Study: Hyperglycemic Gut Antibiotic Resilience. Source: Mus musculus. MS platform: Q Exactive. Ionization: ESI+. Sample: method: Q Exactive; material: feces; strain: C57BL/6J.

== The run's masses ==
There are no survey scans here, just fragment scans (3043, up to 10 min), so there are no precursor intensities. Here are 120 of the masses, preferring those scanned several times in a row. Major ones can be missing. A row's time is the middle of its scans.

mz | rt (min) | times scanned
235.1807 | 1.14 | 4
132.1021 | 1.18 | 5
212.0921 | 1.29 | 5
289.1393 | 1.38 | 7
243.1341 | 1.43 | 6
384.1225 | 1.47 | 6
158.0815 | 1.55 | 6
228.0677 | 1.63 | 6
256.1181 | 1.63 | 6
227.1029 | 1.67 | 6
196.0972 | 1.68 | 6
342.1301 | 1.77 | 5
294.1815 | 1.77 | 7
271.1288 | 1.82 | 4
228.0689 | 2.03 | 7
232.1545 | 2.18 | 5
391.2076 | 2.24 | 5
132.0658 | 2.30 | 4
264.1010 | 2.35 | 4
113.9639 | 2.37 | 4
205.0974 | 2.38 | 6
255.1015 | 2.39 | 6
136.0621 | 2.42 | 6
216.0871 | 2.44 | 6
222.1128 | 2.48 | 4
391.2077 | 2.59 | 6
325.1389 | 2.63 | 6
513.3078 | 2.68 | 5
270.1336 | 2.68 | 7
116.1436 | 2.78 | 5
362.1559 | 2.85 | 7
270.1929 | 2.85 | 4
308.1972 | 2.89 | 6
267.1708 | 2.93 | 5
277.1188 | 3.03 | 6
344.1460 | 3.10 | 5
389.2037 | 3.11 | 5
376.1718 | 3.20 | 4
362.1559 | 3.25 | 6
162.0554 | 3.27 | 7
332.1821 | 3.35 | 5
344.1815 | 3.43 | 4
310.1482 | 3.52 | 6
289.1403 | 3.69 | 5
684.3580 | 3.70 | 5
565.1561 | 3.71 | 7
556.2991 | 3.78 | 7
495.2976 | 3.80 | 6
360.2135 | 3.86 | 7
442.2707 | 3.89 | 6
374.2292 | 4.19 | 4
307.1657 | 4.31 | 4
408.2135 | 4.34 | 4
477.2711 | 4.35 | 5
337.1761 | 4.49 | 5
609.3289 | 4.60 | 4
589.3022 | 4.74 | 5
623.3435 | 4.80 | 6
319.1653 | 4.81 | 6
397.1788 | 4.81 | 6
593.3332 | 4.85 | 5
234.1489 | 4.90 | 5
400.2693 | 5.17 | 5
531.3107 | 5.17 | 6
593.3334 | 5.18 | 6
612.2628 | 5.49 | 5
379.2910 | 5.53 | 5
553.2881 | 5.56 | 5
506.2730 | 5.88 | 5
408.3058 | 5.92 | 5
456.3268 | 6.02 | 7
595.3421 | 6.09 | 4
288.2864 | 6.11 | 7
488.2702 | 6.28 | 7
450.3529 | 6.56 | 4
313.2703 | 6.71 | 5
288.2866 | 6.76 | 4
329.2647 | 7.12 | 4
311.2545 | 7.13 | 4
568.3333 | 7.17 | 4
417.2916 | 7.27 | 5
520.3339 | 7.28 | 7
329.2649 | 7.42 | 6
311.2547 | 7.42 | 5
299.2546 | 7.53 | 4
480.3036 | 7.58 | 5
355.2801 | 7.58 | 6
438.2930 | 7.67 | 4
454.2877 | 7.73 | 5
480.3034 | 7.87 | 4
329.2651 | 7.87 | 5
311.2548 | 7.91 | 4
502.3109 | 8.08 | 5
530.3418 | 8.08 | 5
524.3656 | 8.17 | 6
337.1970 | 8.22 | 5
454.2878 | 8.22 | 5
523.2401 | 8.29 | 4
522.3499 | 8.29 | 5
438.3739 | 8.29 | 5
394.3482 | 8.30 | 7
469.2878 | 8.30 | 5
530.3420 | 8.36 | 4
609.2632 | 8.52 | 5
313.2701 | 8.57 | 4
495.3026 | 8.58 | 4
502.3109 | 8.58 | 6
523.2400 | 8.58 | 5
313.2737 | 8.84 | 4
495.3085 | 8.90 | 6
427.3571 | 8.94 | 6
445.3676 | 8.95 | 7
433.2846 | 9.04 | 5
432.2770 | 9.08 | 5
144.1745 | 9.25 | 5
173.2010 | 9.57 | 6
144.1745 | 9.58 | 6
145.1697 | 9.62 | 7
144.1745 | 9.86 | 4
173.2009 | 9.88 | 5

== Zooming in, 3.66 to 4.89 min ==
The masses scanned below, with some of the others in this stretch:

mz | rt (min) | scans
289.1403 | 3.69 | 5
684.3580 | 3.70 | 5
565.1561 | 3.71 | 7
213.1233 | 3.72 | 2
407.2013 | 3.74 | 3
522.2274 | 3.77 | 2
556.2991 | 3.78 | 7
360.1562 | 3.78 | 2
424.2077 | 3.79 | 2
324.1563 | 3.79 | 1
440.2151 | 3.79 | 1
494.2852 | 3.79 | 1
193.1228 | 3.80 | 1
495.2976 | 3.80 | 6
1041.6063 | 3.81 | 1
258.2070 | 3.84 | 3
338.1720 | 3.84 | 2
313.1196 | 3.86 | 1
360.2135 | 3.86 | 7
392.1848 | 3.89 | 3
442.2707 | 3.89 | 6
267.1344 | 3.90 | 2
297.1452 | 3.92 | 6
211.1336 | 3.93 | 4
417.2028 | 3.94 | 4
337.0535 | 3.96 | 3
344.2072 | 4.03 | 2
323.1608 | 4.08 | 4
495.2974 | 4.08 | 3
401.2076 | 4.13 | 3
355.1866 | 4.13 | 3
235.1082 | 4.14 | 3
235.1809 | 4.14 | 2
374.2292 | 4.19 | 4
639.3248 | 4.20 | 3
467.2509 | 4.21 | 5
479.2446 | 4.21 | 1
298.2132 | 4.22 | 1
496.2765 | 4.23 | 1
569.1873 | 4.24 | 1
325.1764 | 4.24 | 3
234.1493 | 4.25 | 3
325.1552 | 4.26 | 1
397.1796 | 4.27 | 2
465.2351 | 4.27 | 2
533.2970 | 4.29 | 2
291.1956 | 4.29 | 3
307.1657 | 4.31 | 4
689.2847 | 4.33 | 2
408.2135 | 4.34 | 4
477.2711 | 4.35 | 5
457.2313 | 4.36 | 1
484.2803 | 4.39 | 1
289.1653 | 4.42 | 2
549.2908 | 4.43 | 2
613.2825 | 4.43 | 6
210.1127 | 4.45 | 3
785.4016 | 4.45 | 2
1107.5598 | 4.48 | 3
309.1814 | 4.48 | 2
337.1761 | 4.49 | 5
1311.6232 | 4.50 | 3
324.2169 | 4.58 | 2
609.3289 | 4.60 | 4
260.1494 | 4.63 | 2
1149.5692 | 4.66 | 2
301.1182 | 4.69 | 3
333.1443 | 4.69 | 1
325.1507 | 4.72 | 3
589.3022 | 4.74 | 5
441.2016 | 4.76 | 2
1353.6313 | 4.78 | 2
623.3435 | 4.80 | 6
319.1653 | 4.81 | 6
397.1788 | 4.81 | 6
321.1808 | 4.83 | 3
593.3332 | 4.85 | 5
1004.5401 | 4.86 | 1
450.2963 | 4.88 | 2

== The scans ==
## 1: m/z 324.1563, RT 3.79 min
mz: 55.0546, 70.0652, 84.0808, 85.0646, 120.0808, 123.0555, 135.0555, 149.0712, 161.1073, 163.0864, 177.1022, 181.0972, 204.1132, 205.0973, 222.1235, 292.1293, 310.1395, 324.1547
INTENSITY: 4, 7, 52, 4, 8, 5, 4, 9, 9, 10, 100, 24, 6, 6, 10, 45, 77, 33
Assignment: Neutral losses: CH4O to 292.1293. Fragments: 310.1395 C14H20N3O5+, 292.1293 C14H18N3O4+, 222.1235 C11H16N3O2+, 181.0972 C9H13N2O2+, 177.1022 C10H13N2O+, 84.0808 C5H10N+. Ion formula probably C15H22N3O5+. (p = 0.81)

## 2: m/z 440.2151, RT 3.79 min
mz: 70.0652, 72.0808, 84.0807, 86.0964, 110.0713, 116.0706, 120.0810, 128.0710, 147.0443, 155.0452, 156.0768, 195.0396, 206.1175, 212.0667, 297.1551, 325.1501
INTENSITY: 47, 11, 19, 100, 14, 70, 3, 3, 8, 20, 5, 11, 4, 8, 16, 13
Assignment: Fragments: 297.1551 C13H21N4O4+, 155.0452 C6H7N2O3+, 116.0706 C5H10NO2+, 86.0964 C5H12N+, 84.0807 C5H10N+, 70.0652 C4H8N+. Ion formula probably C19H30N5O7+. (p = 0.51)

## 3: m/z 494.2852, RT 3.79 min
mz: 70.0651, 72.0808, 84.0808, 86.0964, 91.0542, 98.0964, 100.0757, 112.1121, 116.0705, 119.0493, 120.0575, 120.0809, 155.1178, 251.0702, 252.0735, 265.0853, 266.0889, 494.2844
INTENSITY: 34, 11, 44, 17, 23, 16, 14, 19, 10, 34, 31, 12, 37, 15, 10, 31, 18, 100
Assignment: By mass alone: 155.1178 C8H15N2O+, 112.1121 C7H14N+, 91.0542 C7H7+, 84.0808 C5H10N+, 70.0651 C4H8N+.

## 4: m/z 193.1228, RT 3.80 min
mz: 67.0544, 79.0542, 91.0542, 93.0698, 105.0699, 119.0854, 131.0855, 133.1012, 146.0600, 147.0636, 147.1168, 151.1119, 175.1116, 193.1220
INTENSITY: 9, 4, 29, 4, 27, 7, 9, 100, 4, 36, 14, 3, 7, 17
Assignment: Neutral losses: CH2O2 to 147.1168, C2H4O2 to 133.1012. Fragment formulas: 133.1012 C10H13+, 105.0699 C8H9+, 91.0542 C7H7+. Likely Jasmonic acid, CCC=CCC1C(=O)CCC1CC(=O)O (C12H18O3, [M+H-H2O]+). (p = 0.74).
Possible structures for C12H18O3 [M+H-H2O]+ (probability):
  Jasmonic acid, CCC=CCC1C(=O)CCC1CC(=O)O: 74%
  not listed: 26%

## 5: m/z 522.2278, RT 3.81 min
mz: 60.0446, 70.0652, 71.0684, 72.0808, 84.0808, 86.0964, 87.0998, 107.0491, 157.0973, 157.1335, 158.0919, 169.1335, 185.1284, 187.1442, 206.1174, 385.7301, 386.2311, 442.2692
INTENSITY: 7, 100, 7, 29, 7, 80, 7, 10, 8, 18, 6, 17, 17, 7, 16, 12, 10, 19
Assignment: Neutral losses: SO3 to 442.2692. By mass alone: 169.1335 C9H17N2O+, 157.1335 C8H17N2O+, 86.0964 C5H12N+, 72.0808 C4H10N+, 70.0652 C4H8N+. Candidate ion formulas, none certain: C25H36N3O7S+ 0.16.

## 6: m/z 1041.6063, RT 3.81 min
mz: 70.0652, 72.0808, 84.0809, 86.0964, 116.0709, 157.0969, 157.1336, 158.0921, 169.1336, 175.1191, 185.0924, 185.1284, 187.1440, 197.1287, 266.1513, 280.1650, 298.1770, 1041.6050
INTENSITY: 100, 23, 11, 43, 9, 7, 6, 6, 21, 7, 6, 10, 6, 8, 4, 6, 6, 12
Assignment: Assigned ions: 169.1336 C9H17N2O+, 86.0964 C5H12N+, 72.0808 C4H10N+, 70.0652 C4H8N+. Ion formula probably C45H81N14O14+. (p = 0.78)

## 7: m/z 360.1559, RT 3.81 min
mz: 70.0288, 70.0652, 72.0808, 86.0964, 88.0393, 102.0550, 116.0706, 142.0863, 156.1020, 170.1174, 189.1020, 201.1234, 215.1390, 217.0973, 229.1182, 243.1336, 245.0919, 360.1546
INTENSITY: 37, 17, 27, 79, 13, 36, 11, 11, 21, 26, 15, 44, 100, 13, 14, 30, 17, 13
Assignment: Ion formula probably C18H22N3O5+. This ion alone may not settle the call. (p = 0.56)

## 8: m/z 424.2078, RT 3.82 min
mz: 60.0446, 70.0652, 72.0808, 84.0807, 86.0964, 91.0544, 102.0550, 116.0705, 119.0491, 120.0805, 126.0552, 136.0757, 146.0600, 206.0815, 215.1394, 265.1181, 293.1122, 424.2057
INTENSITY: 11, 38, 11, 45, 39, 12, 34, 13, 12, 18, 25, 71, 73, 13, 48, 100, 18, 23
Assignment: Assigned ions: 265.1181 C13H17N2O4+, 215.1394 C10H19N2O3+, 146.0600 C9H8NO+, 136.0757 C8H10NO+. C20H30N3O7+; most likely C20H29N3O7 as [M+H]+. No structure assigned. (p = 0.99)

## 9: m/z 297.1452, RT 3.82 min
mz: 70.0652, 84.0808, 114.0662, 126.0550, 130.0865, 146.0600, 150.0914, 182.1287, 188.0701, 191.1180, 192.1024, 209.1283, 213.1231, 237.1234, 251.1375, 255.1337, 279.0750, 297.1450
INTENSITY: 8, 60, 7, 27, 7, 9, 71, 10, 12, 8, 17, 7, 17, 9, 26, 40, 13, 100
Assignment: Assigned ions: 255.1337 C12H19N2O4+, 150.0914 C9H12NO+, 126.0550 C6H8NO2+, 84.0808 C5H10N+. C14H21N2O5+; most likely C14H20N2O5 as [M+H]+. No structure assigned. (p = 0.77) Class: Carboxylic acids and derivatives.

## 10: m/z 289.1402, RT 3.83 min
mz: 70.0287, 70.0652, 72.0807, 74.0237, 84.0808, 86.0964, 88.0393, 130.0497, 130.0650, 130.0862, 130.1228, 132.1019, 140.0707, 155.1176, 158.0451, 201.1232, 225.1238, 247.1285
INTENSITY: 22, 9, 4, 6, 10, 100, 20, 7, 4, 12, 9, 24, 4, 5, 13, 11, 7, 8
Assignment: C12H21N2O6+; most likely C12H20N2O6 as [M+H]+. No structure assigned. (p = 0.96) Class: Carboxylic acids and derivatives.

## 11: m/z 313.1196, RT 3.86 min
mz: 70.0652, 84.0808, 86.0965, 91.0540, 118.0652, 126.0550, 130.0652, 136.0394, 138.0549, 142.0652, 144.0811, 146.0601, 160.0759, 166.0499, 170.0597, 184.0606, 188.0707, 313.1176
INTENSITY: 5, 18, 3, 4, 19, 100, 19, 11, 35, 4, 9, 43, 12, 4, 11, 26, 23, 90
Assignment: Assigned product ions: 146.0601 C9H8NO+, 138.0549 C7H8NO2+, 126.0550 C6H8NO2+. Tentatively Calipyridone C, Cc1cc(O)cc(=O)n1C(Cc1c[nH]c2ccccc12)C(=O)O (C17H16N2O4, [M+H]+). (p = 0.52).
Possible structures for C17H16N2O4 [M+H]+ (probability):
  Calipyridone C, Cc1cc(O)cc(=O)n1C(Cc1c[nH]c2ccccc12)C(=O)O: 52%
  not listed: 48%

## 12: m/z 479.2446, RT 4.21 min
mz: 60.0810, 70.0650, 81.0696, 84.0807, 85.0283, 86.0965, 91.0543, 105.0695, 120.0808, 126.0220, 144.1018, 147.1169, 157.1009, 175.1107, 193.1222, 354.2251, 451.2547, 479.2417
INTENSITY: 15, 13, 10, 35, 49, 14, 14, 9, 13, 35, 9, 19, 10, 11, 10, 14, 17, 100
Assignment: By mass alone: 147.1169 C11H15+, 91.0543 C7H7+, 85.0283 C4H5O2+, 84.0807 C5H10N+, 60.0810 C3H10N+. Candidate ion formulas, none certain: C30H31N4O2+ 0.18.

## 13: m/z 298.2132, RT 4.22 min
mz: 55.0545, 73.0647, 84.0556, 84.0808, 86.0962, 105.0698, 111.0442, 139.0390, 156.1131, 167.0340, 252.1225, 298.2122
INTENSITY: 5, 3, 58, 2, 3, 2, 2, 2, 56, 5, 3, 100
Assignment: Ion formula probably C15H28N3O3+. This ion alone may not settle the call. (p = 0.59)

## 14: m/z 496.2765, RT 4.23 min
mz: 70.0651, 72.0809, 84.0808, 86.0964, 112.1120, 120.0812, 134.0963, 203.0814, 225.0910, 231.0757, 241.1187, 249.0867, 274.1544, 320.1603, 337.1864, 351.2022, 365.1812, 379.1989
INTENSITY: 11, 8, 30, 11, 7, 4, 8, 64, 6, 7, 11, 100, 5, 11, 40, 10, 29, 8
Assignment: By mass alone: 134.0963 C9H12N+, 86.0964 C5H12N+, 84.0808 C5H10N+, 72.0809 C4H10N+, 70.0651 C4H8N+.

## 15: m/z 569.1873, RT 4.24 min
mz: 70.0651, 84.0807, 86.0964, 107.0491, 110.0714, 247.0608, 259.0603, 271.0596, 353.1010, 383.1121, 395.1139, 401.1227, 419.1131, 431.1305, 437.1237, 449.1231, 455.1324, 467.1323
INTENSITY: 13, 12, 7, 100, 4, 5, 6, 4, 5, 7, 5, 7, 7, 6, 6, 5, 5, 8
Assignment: By mass alone: 107.0491 C7H7O+, 86.0964 C5H12N+, 84.0807 C5H10N+, 70.0651 C4H8N+.

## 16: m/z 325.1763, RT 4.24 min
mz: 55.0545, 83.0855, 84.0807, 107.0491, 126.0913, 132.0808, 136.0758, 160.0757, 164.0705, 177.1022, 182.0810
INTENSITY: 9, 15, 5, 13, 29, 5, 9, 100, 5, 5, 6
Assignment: Ion formula probably C16H25N2O5+. This ion alone may not settle the call. (p = 0.69)

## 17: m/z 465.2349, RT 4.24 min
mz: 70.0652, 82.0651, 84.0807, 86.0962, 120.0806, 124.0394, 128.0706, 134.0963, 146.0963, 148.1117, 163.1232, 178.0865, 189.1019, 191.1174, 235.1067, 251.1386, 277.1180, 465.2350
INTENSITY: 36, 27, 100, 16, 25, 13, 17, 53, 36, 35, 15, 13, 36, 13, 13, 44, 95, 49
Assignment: Ion formula probably C22H33N4O7+. The call may need more than this one scan. (p = 0.73)

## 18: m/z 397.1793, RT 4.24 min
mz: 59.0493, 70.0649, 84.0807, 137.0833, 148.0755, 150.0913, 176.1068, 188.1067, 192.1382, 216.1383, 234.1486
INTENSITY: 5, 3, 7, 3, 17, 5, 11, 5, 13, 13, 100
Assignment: Assigned product ions: 234.1486 C14H20NO2+, 216.1383 C14H18NO+, 192.1382 C12H18NO+, 148.0755 C9H10NO+. Ion formula probably C19H29N2O5S+. (p = 0.56)

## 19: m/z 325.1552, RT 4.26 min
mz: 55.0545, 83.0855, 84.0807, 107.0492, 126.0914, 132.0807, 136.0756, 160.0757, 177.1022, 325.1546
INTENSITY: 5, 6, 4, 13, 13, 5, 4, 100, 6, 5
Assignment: Assigned product ions: 160.0757 C10H10NO+, 126.0914 C7H12NO+. Tentatively O=C(CCc1ccc(O)cc1)NCCc1c[nH]c2ccc(O)cc12 (C19H20N2O3, [M+H]+). (p = 0.65). Class: Indoles and derivatives.
Possible structures for C19H20N2O3 [M+H]+ (probability):
  O=C(CCc1ccc(O)cc1)NCCc1c[nH]c2ccc(O)cc12: 65%
  not listed: 35%

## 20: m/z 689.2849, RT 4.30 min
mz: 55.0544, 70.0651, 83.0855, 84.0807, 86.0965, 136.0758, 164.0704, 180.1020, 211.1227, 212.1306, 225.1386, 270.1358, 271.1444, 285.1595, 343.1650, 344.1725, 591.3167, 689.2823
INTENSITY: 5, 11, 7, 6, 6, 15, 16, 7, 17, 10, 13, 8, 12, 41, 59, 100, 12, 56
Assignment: By mass alone: 136.0758 C8H10NO+, 86.0965 C5H12N+, 84.0807 C5H10N+, 83.0855 C6H11+, 70.0651 C4H8N+.

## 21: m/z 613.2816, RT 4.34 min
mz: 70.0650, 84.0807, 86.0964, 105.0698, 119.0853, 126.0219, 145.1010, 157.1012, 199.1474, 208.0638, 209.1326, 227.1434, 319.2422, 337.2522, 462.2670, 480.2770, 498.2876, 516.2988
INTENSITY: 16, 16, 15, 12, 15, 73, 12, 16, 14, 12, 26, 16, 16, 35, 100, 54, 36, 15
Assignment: Assigned ions: 157.1012 C12H13+, 126.0219 C2H8NO3S+. The ion is C26H49N2O10S2+. (p = 0.97) Class: Steroids and steroid derivatives.

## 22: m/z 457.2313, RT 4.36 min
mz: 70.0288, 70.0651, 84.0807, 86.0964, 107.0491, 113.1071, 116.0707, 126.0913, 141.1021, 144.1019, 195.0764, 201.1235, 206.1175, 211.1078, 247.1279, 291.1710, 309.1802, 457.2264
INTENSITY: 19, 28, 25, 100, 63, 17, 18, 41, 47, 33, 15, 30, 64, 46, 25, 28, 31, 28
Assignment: By mass alone: 144.1019 C7H14NO2+, 141.1021 C7H13N2O+, 126.0913 C7H12NO+, 107.0491 C7H7O+, 86.0964 C5H12N+. Candidate ion formulas, none certain: C23H34N2NaO6+ 0.19.

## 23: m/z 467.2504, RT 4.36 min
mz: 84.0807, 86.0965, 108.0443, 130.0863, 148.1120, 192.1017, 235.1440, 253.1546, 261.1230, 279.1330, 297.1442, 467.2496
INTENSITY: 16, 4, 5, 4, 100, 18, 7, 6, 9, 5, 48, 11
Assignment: Assigned product ions: 297.1442 C14H21N2O5+, 148.1120 C10H14N+. Ion formula probably C22H35N4O7+. (p = 0.74) Class: Carboxylic acids and derivatives.

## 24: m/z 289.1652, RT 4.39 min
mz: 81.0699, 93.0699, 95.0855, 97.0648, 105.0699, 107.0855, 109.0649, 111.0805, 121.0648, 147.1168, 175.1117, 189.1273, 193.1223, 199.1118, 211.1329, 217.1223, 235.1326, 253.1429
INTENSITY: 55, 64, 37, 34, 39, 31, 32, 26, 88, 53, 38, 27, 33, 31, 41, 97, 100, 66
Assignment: Neutral losses: 2 H2O to 253.1429, 3 H2O to 235.1326. By mass alone: 109.0649 C7H9O+, 97.0648 C6H9O+, 95.0855 C7H11+, 93.0699 C7H9+, 81.0699 C6H9+.

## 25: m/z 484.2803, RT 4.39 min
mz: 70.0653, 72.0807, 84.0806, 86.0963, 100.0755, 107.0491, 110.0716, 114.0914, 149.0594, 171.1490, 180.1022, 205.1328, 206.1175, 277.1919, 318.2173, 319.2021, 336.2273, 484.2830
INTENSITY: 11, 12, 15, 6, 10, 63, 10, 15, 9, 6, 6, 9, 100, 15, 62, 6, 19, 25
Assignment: Fragments: 336.2273 C18H30N3O3+, 318.2173 C18H28N3O2+, 206.1175 C12H16NO2+, 107.0491 C7H7O+. Tentatively CC(=O)NCCCCN(CCCNC(=O)CCc1ccc(O)cc1)C(=O)CCc1ccc(O)cc1 (C27H37N3O5, [M+H]+). (p = 0.63).
Possible structures for C27H37N3O5 [M+H]+ (probability):
  CC(=O)NCCCCN(CCCNC(=O)CCc1ccc(O)cc1)C(=O)CCc1ccc(O)cc1: 63%
  not listed: 37%

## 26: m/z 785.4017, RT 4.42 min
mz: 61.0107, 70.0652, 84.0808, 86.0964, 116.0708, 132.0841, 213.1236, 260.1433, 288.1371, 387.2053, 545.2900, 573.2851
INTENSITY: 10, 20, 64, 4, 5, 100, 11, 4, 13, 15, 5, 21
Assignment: Fragments: 132.0841 C6H14NS+, 84.0808 C5H10N+. C38H57N8O8S+; most likely C38H56N8O8S as [M+H]+. No structure assigned. (p = 0.79).
Possible structures for C38H56N8O8S [M+H]+ (probability):
  CSCCC(C(=O)NC(CCC(N)=O)C(=O)NC(C(=O)NC(Cc1c[nH]c2ccccc12)C(=O)N1CCCC1C(=O)N1CCCC1C(=O)O)C(C)C)N(C)C (in silico): 10%
  not listed: 90%

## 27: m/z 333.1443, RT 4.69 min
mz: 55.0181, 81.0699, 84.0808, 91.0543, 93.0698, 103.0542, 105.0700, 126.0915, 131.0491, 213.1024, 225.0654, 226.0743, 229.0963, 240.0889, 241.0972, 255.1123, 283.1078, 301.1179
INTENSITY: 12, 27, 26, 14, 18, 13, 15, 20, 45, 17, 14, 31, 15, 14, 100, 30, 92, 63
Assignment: Neutral losses: CH4O to 301.1179. C17H21N2O5+; most likely C17H20N2O5 as [M+H]+. No structure assigned. This scan alone may not settle the call. (p = 0.85)

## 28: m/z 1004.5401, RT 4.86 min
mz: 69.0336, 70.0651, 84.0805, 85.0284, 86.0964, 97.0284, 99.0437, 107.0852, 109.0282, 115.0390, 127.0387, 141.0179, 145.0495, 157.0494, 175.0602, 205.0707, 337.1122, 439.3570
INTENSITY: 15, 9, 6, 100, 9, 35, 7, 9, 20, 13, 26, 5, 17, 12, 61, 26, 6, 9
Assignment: By mass alone: 115.0390 C5H7O3+, 109.0282 C6H5O2+, 97.0284 C5H5O2+, 85.0284 C4H5O2+, 69.0336 C4H5O+.

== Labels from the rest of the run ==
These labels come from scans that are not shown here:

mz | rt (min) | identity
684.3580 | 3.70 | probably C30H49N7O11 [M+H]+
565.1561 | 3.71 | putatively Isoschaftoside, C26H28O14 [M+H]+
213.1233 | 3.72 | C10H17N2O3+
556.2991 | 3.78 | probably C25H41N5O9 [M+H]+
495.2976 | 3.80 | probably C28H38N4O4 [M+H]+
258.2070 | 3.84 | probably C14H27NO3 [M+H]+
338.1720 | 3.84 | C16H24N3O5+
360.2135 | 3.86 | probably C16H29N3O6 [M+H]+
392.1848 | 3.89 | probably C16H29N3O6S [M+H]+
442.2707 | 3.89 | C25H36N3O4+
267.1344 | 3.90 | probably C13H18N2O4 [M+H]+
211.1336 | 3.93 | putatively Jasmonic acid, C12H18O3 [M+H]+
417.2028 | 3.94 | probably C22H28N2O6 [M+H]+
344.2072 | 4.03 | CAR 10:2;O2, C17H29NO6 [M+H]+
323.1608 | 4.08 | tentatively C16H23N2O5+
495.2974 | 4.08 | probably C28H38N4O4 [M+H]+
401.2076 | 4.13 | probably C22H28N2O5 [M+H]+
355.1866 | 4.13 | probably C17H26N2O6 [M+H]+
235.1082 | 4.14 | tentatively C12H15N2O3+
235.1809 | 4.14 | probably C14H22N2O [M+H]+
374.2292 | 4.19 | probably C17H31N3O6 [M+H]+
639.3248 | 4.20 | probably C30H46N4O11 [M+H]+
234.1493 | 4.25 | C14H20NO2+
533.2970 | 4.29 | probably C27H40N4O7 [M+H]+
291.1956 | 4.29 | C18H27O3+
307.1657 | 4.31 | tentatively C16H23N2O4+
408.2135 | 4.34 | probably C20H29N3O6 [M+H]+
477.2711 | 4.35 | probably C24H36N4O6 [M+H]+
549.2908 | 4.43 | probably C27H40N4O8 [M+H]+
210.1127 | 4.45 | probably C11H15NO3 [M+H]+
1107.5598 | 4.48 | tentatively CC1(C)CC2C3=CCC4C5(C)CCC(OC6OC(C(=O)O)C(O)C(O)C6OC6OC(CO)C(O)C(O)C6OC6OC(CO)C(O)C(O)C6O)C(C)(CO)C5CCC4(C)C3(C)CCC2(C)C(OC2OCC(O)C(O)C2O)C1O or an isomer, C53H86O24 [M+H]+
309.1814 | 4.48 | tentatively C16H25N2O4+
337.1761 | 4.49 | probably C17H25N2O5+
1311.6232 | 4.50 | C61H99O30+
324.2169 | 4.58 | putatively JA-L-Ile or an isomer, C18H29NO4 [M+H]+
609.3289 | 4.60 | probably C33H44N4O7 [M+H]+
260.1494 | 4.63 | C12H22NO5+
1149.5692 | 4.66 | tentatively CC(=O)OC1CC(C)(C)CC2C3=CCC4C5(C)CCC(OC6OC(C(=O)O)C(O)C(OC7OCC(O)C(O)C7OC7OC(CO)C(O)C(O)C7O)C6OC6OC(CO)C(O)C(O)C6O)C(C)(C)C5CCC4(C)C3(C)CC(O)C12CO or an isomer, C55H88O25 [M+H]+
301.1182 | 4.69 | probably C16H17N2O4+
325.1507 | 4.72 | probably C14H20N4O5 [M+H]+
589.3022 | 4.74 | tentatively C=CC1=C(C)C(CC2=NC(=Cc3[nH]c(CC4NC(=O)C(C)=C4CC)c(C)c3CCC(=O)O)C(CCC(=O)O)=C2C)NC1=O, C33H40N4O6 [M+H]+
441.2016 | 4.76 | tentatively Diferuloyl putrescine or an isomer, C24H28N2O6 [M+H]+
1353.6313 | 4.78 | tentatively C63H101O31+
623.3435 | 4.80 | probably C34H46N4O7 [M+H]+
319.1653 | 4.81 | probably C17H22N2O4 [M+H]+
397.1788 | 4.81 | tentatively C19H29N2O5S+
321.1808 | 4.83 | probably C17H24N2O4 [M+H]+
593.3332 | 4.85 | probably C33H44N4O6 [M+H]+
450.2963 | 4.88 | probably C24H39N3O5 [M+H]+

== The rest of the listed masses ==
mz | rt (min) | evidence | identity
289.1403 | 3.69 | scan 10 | probably C12H20N2O6 [M+H]+
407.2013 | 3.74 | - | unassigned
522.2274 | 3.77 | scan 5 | unassigned
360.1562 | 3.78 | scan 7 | tentatively C18H22N3O5+
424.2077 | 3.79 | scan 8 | probably C20H29N3O7 [M+H]+
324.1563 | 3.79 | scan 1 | tentatively C15H22N3O5+
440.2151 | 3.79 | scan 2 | tentatively C19H30N5O7+
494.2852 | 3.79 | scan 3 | unassigned
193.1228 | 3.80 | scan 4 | likely Jasmonic acid, C12H18O3 [M+H-H2O]+
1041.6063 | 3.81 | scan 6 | tentatively C45H81N14O14+
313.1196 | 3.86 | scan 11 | tentatively Calipyridone C, C17H16N2O4 [M+H]+
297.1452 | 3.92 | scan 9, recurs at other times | probably C14H20N2O5 [M+H]+ (perhaps background, or a peak's tail)
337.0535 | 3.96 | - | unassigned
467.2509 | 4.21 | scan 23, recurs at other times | tentatively C22H35N4O7+ (perhaps background, or a peak's tail)
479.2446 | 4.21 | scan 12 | unassigned
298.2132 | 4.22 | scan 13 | tentatively C15H28N3O3+
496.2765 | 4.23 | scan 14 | unassigned
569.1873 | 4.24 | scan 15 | unassigned
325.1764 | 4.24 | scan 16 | tentatively C16H25N2O5+
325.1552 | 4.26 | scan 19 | tentatively O=C(CCc1ccc(O)cc1)NCCc1c[nH]c2ccc(O)cc12, C19H20N2O3 [M+H]+
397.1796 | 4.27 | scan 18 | tentatively C19H29N2O5S+
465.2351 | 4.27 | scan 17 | tentatively C22H33N4O7+
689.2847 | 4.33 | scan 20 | unassigned
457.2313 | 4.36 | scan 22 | unassigned
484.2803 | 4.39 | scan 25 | tentatively CC(=O)NCCCCN(CCCNC(=O)CCc1ccc(O)cc1)C(=O)CCc1ccc(O)cc1, C27H37N3O5 [M+H]+
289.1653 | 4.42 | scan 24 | unassigned
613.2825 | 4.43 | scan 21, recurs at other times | C26H49N2O10S2+ (perhaps background, or a peak's tail)
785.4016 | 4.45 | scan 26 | probably C38H56N8O8S [M+H]+
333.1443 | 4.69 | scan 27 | probably C17H20N2O5 [M+H]+
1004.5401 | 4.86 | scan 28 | unassigned